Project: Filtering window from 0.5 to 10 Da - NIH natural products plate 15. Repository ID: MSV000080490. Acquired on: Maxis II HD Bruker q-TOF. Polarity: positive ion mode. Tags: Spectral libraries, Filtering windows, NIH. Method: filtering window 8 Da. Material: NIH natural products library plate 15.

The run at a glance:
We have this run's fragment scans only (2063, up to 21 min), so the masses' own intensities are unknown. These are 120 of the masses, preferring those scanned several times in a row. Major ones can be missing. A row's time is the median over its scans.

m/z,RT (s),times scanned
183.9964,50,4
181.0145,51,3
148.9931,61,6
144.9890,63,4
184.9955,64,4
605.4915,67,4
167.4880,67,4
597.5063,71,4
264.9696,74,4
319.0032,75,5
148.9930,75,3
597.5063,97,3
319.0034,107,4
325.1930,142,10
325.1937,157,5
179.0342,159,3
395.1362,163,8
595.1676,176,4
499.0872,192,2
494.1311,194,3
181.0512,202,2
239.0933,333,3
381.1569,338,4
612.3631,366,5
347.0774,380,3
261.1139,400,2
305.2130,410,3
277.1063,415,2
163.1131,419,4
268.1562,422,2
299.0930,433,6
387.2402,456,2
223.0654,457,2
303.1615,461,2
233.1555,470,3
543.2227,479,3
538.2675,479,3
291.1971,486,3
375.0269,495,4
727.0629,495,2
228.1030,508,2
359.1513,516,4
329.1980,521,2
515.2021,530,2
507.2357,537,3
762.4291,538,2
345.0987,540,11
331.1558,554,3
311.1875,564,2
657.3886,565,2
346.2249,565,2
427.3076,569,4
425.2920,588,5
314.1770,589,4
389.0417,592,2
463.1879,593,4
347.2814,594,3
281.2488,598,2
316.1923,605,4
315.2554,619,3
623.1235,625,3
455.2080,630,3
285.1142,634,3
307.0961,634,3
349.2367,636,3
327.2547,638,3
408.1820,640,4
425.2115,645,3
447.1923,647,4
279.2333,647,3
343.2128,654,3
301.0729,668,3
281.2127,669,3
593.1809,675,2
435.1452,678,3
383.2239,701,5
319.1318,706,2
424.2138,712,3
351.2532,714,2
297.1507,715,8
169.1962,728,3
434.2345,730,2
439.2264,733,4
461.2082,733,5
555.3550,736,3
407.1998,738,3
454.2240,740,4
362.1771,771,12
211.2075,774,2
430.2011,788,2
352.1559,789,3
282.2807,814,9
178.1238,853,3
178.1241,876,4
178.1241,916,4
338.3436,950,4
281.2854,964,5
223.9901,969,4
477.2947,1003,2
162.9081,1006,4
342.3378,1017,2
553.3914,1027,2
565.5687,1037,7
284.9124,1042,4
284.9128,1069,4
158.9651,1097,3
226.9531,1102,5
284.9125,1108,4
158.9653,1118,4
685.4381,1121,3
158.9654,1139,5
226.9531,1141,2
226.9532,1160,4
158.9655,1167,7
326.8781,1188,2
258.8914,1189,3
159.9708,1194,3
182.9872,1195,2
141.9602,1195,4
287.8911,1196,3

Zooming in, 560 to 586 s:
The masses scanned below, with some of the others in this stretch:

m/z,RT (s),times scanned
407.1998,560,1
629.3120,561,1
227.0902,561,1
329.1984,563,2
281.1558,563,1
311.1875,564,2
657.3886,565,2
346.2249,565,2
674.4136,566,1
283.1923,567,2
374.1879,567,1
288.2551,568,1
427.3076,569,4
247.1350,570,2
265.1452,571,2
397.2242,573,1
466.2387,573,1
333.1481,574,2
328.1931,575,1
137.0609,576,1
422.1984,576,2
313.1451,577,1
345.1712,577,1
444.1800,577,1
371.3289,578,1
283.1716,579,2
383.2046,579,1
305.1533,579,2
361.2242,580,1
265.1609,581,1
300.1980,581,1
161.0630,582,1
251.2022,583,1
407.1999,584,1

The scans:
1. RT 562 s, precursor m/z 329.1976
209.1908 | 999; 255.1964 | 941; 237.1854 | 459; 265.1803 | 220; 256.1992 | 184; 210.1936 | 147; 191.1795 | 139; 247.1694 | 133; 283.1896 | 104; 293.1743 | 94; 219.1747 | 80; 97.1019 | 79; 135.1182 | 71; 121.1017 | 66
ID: Level 2: 2-[(1S)-1-carboxyundecyl]-5-oxotetrahydrofuran-2-carboxylic acid | C17H28O6 | [M+H]+ | CCCCCCCCCCC(C(=O)O)C1(C(=O)O)CCC(=O)O1 Branching and double-bond position are not determined by this spectrum.
Assigned peaks:
m/z 121.1017 C9H13+
m/z 191.1795 C14H23+
m/z 209.1908 C14H25O+
m/z 219.1747 C15H23O+
m/z 237.1854 C15H25O2+
m/z 247.1694 C16H23O2+
m/z 255.1964 C15H27O3+
m/z 265.1803 C16H25O3+
m/z 283.1896 C16H27O4+
m/z 293.1743 C17H25O4+

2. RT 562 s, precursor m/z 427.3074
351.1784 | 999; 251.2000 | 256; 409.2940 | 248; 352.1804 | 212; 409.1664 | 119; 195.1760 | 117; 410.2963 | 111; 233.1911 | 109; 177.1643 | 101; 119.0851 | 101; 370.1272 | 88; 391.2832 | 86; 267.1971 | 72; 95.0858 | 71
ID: Ion formula probably C24H43O6+. A better scan would help confirm this. Some main peaks are unassigned, so the spectrum may be mixed.

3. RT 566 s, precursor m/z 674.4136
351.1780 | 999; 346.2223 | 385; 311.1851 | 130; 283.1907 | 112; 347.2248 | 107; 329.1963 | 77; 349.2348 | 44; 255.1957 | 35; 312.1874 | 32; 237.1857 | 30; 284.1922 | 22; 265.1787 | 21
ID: Appears at about the same time as scan 1, and together they fit one molecule, C17H28O6, as [M+H]+ there and [2M+NH4]+ here. So this ion is probably C34H60NO12+.

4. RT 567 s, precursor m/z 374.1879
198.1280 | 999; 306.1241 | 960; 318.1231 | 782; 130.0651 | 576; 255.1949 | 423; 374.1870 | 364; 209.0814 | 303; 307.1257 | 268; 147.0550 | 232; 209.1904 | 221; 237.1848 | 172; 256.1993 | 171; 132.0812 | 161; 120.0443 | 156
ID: Likely formula C23H23N3O2 ([M+H]+, ion C23H24N3O2+). Estimated probability 0.98.
Ranked candidates for C23H23N3O2 [M+H]+:
Takakiamide, CC(C)=CCn1cc(CC2NC(=O)c3ccccc3NC2=O)c2ccccc21: 36%
Aszonalenin, C=CC(C)(C)C12CC3C(=O)Nc4ccccc4C(=O)N3C1Nc1ccccc12: 9%
CC(C)=CCc1cccc2c(CC3NC(=O)c4ccccc4NC3=O)c[nH]c12: 3%
something else: 52%
Assigned peaks:
m/z 120.0443 C7H6NO+
m/z 130.0651 C9H8N+
m/z 132.0812 C9H10N+
m/z 147.0550 C8H7N2O+
m/z 198.1280 C14H16N+
m/z 306.1241 C18H16N3O2+
m/z 318.1231 C19H16N3O2+
m/z 374.1870 C23H24N3O2+ (precursor)

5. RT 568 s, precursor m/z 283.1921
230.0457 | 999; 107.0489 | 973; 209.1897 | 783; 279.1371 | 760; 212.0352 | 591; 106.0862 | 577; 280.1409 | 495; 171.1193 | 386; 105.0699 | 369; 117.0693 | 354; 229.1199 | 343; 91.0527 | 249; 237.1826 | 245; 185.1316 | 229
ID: Ion formula C16H27O4+; adduct and structure open. A better scan would help confirm this. Some main peaks are unassigned, so the spectrum may be mixed.

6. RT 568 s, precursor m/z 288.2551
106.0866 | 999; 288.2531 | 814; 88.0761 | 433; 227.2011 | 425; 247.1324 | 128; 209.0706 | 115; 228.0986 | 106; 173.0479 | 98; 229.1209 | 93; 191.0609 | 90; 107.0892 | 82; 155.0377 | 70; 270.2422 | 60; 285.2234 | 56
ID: Tentatively Lauryl diethanolamide, CCCCCCCCCCCC(=O)N(CCO)CCO or a related isomer (C16H33NO3, [M+H]+). Estimated probability 0.58. Likely class: Fatty Acyls.
Assigned peaks:
m/z 88.0761 C4H10NO+
m/z 106.0866 C4H12NO2+
m/z 227.2011 C14H27O2+
m/z 270.2422 C16H32NO2+
m/z 288.2531 C16H34NO3+ (precursor)

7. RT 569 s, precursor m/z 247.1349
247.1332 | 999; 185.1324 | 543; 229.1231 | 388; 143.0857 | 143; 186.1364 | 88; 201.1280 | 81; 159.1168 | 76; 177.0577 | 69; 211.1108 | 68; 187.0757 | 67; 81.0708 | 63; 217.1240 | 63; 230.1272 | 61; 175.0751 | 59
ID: Ion formula C15H19O3+; adduct and structure open. Estimated probability 1.00.
Assigned peaks:
m/z 81.0708 C6H9+
m/z 143.0857 C11H11+
m/z 159.1168 C12H15+
m/z 175.0751 C11H11O2+
m/z 185.1324 C14H17+
m/z 187.0757 C12H11O2+
m/z 201.1280 C14H17O+
m/z 211.1108 C15H15O+
m/z 217.1240 C14H17O2+
m/z 229.1231 C15H17O2+
m/z 247.1332 C15H19O3+ (precursor)

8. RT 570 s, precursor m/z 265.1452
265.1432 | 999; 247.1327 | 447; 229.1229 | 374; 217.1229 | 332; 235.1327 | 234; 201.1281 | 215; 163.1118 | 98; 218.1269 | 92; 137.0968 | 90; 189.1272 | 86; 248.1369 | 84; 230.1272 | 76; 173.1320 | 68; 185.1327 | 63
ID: Ion formula C15H21O4+; adduct and structure open. Estimated probability 1.00.
Assigned peaks:
m/z 137.0968 C9H13O+
m/z 163.1118 C11H15O+
m/z 173.1320 C13H17+
m/z 185.1327 C14H17+
m/z 189.1272 C13H17O+
m/z 201.1281 C14H17O+
m/z 217.1229 C14H17O2+
m/z 229.1229 C15H17O2+
m/z 235.1327 C14H19O3+
m/z 247.1327 C15H19O3+
m/z 265.1432 C15H21O4+ (precursor)

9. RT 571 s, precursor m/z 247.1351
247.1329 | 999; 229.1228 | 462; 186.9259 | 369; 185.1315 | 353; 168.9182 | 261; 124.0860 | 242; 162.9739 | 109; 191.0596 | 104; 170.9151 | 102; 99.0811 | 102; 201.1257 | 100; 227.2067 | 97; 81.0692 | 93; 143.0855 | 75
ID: Ion formula probably C15H19O3+.

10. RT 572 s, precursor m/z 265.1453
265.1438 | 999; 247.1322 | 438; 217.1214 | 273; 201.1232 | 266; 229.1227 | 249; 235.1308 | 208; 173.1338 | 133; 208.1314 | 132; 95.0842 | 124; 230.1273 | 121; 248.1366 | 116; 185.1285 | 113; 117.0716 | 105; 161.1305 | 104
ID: Likely formula C15H20O4 ([M+H]+, ion C15H21O4+).

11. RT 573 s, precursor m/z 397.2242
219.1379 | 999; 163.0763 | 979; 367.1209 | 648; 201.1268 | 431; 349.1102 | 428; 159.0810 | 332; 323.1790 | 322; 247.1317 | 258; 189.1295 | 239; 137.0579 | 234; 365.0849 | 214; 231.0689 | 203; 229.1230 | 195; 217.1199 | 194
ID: Ion formula probably C21H33O7+. A better scan would help confirm this. Some main peaks are unassigned, so the spectrum may be mixed.

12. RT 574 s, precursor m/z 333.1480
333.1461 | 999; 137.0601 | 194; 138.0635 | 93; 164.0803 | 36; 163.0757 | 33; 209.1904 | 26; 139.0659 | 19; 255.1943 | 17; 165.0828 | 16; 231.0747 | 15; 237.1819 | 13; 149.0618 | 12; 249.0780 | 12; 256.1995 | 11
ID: Ion formula probably C20H22NaO3+. Another ion of the same compound would help confirm this. Estimated probability 0.82.
Assigned peaks:
m/z 137.0601 C8H9O2+
m/z 163.0757 C10H11O2+

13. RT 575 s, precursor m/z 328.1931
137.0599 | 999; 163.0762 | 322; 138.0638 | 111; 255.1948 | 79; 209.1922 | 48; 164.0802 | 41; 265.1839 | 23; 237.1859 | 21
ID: Ion formula probably C20H26NO3+. Estimated probability 0.84.
Ranked candidates for C20H22O3 [M+NH4]+:
7-(4''-hydroxy-3''-methoxyphenyl)-1-phenyl-4E-heptene-3-one, COc1cc(CCC=CC(=O)CCc2ccccc2)ccc1O: 28%
something else: 72%
Assigned peaks:
m/z 137.0599 C8H9O2+
m/z 163.0762 C10H11O2+

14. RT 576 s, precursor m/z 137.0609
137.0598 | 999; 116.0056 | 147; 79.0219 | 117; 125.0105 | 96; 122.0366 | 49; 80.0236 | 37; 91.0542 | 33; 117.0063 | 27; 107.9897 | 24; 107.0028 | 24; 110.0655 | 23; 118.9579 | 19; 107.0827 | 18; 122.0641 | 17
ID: Ion formula probably C8H9O2+. The call may need more than this one scan.

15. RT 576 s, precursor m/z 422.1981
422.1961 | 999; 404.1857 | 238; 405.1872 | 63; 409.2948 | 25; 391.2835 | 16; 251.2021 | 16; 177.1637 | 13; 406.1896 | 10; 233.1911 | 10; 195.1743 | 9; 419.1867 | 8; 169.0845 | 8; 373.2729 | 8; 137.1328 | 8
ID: Tentatively Linsitinib, CC1(O)CC(c2nc(-c3ccc4ccc(-c5ccccc5)nc4c3)c3c(N)nccn23)C1 (C26H23N5O, [M+H]+). Estimated probability 0.53. Likely class: Quinolines and derivatives. A better scan would help confirm this.
Ranked candidates for C26H23N5O [M+H]+:
Linsitinib, CC1(O)CC(c2nc(-c3ccc4ccc(-c5ccccc5)nc4c3)c3c(N)nccn23)C1: 53%
something else: 47%
Assigned peaks:
m/z 404.1857 C26H22N5+
m/z 422.1961 C26H24N5O+ (precursor)

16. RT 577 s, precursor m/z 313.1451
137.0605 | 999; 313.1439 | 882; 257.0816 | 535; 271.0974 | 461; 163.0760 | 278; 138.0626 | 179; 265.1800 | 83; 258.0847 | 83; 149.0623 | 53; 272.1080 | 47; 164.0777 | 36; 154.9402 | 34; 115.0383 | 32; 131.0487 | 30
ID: Likely formula C19H20O4 ([M+H]+, ion C19H21O4+). Estimated probability 0.80.
Assigned peaks:
m/z 137.0605 C8H9O2+
m/z 163.0760 C10H11O2+
m/z 257.0816 C15H13O4+
m/z 271.0974 C16H15O4+
m/z 313.1439 C19H21O4+ (precursor)

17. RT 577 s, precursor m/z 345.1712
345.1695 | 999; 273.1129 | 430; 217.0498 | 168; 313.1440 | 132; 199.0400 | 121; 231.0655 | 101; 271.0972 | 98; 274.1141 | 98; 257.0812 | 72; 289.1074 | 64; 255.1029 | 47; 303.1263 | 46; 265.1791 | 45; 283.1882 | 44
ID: Likely formula C20H24O5 ([M+H]+, ion C20H25O5+). Estimated probability 0.77.
Assigned peaks:
m/z 199.0400 C12H7O3+
m/z 217.0498 C12H9O4+
m/z 231.0655 C13H11O4+
m/z 255.1029 C16H15O3+
m/z 257.0812 C15H13O4+
m/z 271.0972 C16H15O4+
m/z 273.1129 C16H17O4+
m/z 289.1074 C16H17O5+
m/z 313.1440 C19H21O4+
m/z 345.1695 C20H25O5+ (precursor)

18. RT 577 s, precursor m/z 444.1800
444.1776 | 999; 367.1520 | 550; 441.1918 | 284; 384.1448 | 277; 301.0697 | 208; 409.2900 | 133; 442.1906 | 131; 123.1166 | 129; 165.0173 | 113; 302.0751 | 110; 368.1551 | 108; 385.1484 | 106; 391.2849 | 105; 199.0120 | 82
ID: Appears at about the same time as scan 15, and together they fit one molecule, C26H23N5O, as [M+H]+ there and [M+Na]+ here. Without that clue: Low-mass fragments fit 123.1166 C9H15+.

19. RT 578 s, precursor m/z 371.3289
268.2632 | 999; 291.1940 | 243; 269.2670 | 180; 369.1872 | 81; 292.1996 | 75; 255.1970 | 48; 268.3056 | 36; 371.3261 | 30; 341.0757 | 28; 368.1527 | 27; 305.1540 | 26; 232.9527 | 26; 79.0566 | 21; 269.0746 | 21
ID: Ion formula C21H43N2O3+; adduct and structure open. Estimated probability 0.98.
Assigned peaks:
m/z 255.1970 C15H27O3+
m/z 268.2632 C17H34NO+
m/z 371.3261 C21H43N2O3+ (precursor)

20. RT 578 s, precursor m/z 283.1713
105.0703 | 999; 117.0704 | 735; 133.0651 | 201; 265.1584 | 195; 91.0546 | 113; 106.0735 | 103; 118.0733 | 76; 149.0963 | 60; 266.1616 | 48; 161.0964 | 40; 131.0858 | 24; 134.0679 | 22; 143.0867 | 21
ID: Likely formula C19H22O2 ([M+H]+, ion C19H23O2+). Estimated probability 0.76.
Ranked candidates for C19H22O2 [M+H]+:
5-hydroxy-1,7-diphenylheptan-3-one, O=C(CCc1ccccc1)CC(O)CCc1ccccc1: 17%
something else: 83%
Assigned peaks:
m/z 91.0546 C7H7+
m/z 105.0703 C8H9+
m/z 117.0704 C9H9+
m/z 133.0651 C9H9O+
m/z 149.0963 C10H13O+
m/z 265.1584 C19H21O+

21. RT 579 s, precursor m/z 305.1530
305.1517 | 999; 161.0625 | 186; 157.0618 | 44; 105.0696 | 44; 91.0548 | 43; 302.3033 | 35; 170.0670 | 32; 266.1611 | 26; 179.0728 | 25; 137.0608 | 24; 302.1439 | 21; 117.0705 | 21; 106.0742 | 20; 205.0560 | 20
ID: Elutes with scan 20, and together they fit one molecule, C19H22O2, as [M+H]+ there and [M+Na]+ here. So this ion is probably C19H22NaO2+.

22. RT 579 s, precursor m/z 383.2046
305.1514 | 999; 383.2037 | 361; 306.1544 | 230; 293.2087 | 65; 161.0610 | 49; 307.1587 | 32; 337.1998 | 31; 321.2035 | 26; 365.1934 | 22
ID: Ion formula C18H32NaO7+; adduct and structure open. Another ion of the same compound would help confirm this. Some main peaks are unassigned, so the spectrum may be mixed.

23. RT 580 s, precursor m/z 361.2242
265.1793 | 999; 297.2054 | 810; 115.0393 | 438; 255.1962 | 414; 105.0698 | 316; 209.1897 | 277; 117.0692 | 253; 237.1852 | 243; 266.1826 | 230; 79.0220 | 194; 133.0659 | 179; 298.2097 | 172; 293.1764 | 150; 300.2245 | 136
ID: Level 3: C18H32O7 | [M+H]+ | CCCCCCCCCCC(C(=O)O)C(O)(CCC(=O)OC)C(=O)O or isomer The spectrum does not place double bonds or branches. (Organic acids and derivatives / Carboxylic acids and derivatives).
Assigned peaks:
m/z 105.0698 C8H9+
m/z 115.0393 C5H7O3+
m/z 209.1897 C14H25O+
m/z 237.1852 C15H25O2+
m/z 255.1962 C15H27O3+
m/z 265.1793 C16H25O3+
m/z 293.1764 C17H25O4+
m/z 297.2054 C17H29O4+

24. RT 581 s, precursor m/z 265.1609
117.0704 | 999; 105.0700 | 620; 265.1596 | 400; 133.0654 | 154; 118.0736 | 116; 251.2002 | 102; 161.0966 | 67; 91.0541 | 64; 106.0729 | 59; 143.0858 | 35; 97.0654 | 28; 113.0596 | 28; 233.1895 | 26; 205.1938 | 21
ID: Appears at about the same time as scan 20, and the two masses fit one molecule, C19H22O2, as [M+H]+ there and [M+H-H2O]+ here. So this ion is probably C19H21O+.
Assigned peaks:
m/z 91.0541 C7H7+
m/z 105.0700 C8H9+
m/z 117.0704 C9H9+
m/z 133.0654 C9H9O+
m/z 161.0966 C11H13O+
m/z 265.1596 C19H21O+ (precursor)

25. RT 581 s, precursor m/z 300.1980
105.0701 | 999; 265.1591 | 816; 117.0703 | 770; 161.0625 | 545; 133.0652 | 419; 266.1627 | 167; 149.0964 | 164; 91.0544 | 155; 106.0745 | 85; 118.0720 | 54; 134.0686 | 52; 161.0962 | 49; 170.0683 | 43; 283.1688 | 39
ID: Appears at about the same time as scan 20, and the two masses fit one molecule, C19H22O2, as [M+H]+ there and [M+NH4]+ here. Tentatively 5-hydroxy-1,7-diphenylheptan-3-one, O=C(CCc1ccccc1)CC(O)CCc1ccccc1 (C19H22O2, [M+NH4]+). Estimated probability 0.68.
Ranked candidates for C19H22O2 [M+NH4]+:
5-hydroxy-1,7-diphenylheptan-3-one, O=C(CCc1ccccc1)CC(O)CCc1ccccc1: 68%
something else: 32%
Assigned peaks:
m/z 91.0544 C7H7+
m/z 105.0701 C8H9+
m/z 117.0703 C9H9+
m/z 133.0652 C9H9O+
m/z 149.0964 C10H13O+
m/z 161.0962 C11H13O+
m/z 265.1591 C19H21O+

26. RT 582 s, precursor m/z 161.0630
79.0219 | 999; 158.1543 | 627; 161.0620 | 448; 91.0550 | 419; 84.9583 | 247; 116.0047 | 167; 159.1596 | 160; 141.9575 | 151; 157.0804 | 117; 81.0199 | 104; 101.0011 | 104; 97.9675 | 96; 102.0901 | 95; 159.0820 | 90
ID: Precursor loses C2H7N to 116.0047.

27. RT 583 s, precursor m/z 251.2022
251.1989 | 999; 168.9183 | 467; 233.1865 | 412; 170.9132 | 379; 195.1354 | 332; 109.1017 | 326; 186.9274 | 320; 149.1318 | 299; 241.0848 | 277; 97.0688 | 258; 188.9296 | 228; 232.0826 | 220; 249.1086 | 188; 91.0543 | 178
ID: Low-mass fragments fit 109.1017 C8H13+, 91.0543 C7H7+.

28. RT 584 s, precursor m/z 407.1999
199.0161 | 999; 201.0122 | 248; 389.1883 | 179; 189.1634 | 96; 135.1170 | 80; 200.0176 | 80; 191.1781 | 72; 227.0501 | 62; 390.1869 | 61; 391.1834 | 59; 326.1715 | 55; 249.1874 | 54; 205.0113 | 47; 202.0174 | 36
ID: Tentatively Ilicicolin C, CC(=CCc1c(O)c(Cl)c(C)c(C=O)c1O)CCC1(C)C(C)CCC(=O)C1C or a related isomer (C23H31ClO4, [M+H]+). Estimated probability 0.64. Likely class: Prenol lipids.
Ranked candidates:
Ilicicolin C, CC(=CCc1c(O)c(Cl)c(C)c(C=O)c1O)CCC1(C)C(C)CCC(=O)C1C as [M+H]+: 12%
LL-Z1272alpha epoxide, CC(=CCc1c(O)c(Cl)c(C)c(C=O)c1O)CCC=C(C)CCC1OC1(C)C as [M+H]+: 12%
C=C1CCC(O)C(C)(C)C1CCC(C)=CCc1c(O)c(Cl)c(C)c(C=O)c1O as [M+H]+: 9%
C=C(C)C(O)CCC(C)=CCCC(C)=CCc1c(O)c(Cl)c(C)c(C=O)c1O as [M+H]+: 4%
Chlorocylindrocarpol, CC(=CCc1c(O)c(Cl)c(C)c(C=O)c1O)CCC=C(C)CCC(O)C(C)(C)O as [M+H-H2O]+: 4%
something else: 59%
Assigned peaks:
m/z 135.1170 C10H15+
m/z 189.1634 C14H21+
m/z 199.0161 C9H8ClO3+
m/z 389.1883 C23H30ClO3+

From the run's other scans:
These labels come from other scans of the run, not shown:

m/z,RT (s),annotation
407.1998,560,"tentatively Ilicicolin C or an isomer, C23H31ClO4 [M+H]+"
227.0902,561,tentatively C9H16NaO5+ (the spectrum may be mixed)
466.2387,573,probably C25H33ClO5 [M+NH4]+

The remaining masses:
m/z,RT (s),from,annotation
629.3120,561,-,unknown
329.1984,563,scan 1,"putatively 2-[(1S)-1-carboxyundecyl]-5-oxotetrahydrofuran-2-carboxylic acid or an isomer, C17H28O6 [M+H]+"
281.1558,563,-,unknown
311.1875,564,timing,probably [M+H-H2O]+ of the molecule that gives 329.1984 (C17H28O6)
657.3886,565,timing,probably [2M+H]+ of the molecule that gives 329.1984 (C17H28O6)
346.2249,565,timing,probably [M+NH4]+ of the molecule that gives 329.1984 (C17H28O6)
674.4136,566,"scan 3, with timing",probably [2M+NH4]+ of the molecule that gives 329.1984 (C17H28O6)
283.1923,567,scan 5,probably C16H27O4+ (the spectrum may be mixed)
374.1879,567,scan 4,probably C23H23N3O2 [M+H]+
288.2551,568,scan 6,"tentatively Lauryl diethanolamide or an isomer, C16H33NO3 [M+H]+, usually a lab contaminant"
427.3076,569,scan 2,tentatively C24H43O6+ (the spectrum may be mixed)
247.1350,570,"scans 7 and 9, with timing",probably [M+H-H2O]+ of the molecule that gives 265.1452 (C15H20O4)
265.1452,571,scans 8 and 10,probably C15H20O4 [M+H]+
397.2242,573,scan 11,tentatively C21H33O7+ (the spectrum may be mixed)
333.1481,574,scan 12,tentatively C20H22NaO3+
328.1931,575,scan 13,tentatively C20H26NO3+
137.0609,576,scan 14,tentatively C8H9O2+
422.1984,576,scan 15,"tentatively Linsitinib, C26H23N5O [M+H]+"
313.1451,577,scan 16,probably C19H20O4 [M+H]+
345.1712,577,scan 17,probably C20H24O5 [M+H]+
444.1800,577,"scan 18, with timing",probably [M+Na]+ of the molecule that gives 422.1984 (tentatively Linsitinib)
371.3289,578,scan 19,C21H43N2O3+
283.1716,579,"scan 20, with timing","probably [M+H]+ of the molecule that gives 300.1980 (tentatively 5-hydroxy-1,7-diphenylheptan-3-one)"
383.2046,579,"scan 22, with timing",probably [M+Na]+ of the molecule that gives 361.2242 (tentatively CCCCCCCCCCC(C(=O)O)C(O)(CCC(=O)OC)C(=O)O or an isomer)
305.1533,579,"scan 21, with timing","probably [M+Na]+ of the molecule that gives 300.1980 (tentatively 5-hydroxy-1,7-diphenylheptan-3-one)"
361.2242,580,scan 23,"tentatively CCCCCCCCCCC(C(=O)O)C(O)(CCC(=O)OC)C(=O)O or an isomer, C18H32O7 [M+H]+"
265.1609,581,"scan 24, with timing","probably [M+H-H2O]+ of the molecule that gives 300.1980 (tentatively 5-hydroxy-1,7-diphenylheptan-3-one)"
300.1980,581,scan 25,"tentatively 5-hydroxy-1,7-diphenylheptan-3-one, C19H22O2 [M+NH4]+"
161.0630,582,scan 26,unknown
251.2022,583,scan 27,unknown
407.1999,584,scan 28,"tentatively Ilicicolin C or an isomer, C23H31ClO4 [M+H]+"

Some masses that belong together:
- At 563 s, 5 masses probably come from one molecule, putatively 2-[(1S)-1-carboxyundecyl]-5-oxotetrahydrofuran-2-carboxylic acid or an isomer (C17H28O6): 329.1984 [M+H]+, 346.2249 [M+NH4]+, 311.1875 [M+H-H2O]+, 657.3886 [2M+H]+ and 674.4136 [2M+NH4]+.
- At 571 s, 2 masses probably come from one molecule, C15H20O4: 265.1452 [M+H]+ and 247.1350 [M+H-H2O]+.
- At 576 s, 2 masses probably come from one molecule, tentatively Linsitinib (C26H23N5O): 422.1984 [M+H]+ and 444.1800 [M+Na]+.
- At 580 s, 2 masses probably come from one molecule, tentatively CCCCCCCCCCC(C(=O)O)C(O)(CCC(=O)OC)C(=O)O or an isomer (C18H32O7): 361.2242 [M+H]+ and 383.2046 [M+Na]+.
- At 581 s, 4 masses probably come from one molecule, tentatively 5-hydroxy-1,7-diphenylheptan-3-one (C19H22O2): 300.1980 [M+NH4]+, 283.1716 [M+H]+, 305.1533 [M+Na]+ and 265.1609 [M+H-H2O]+.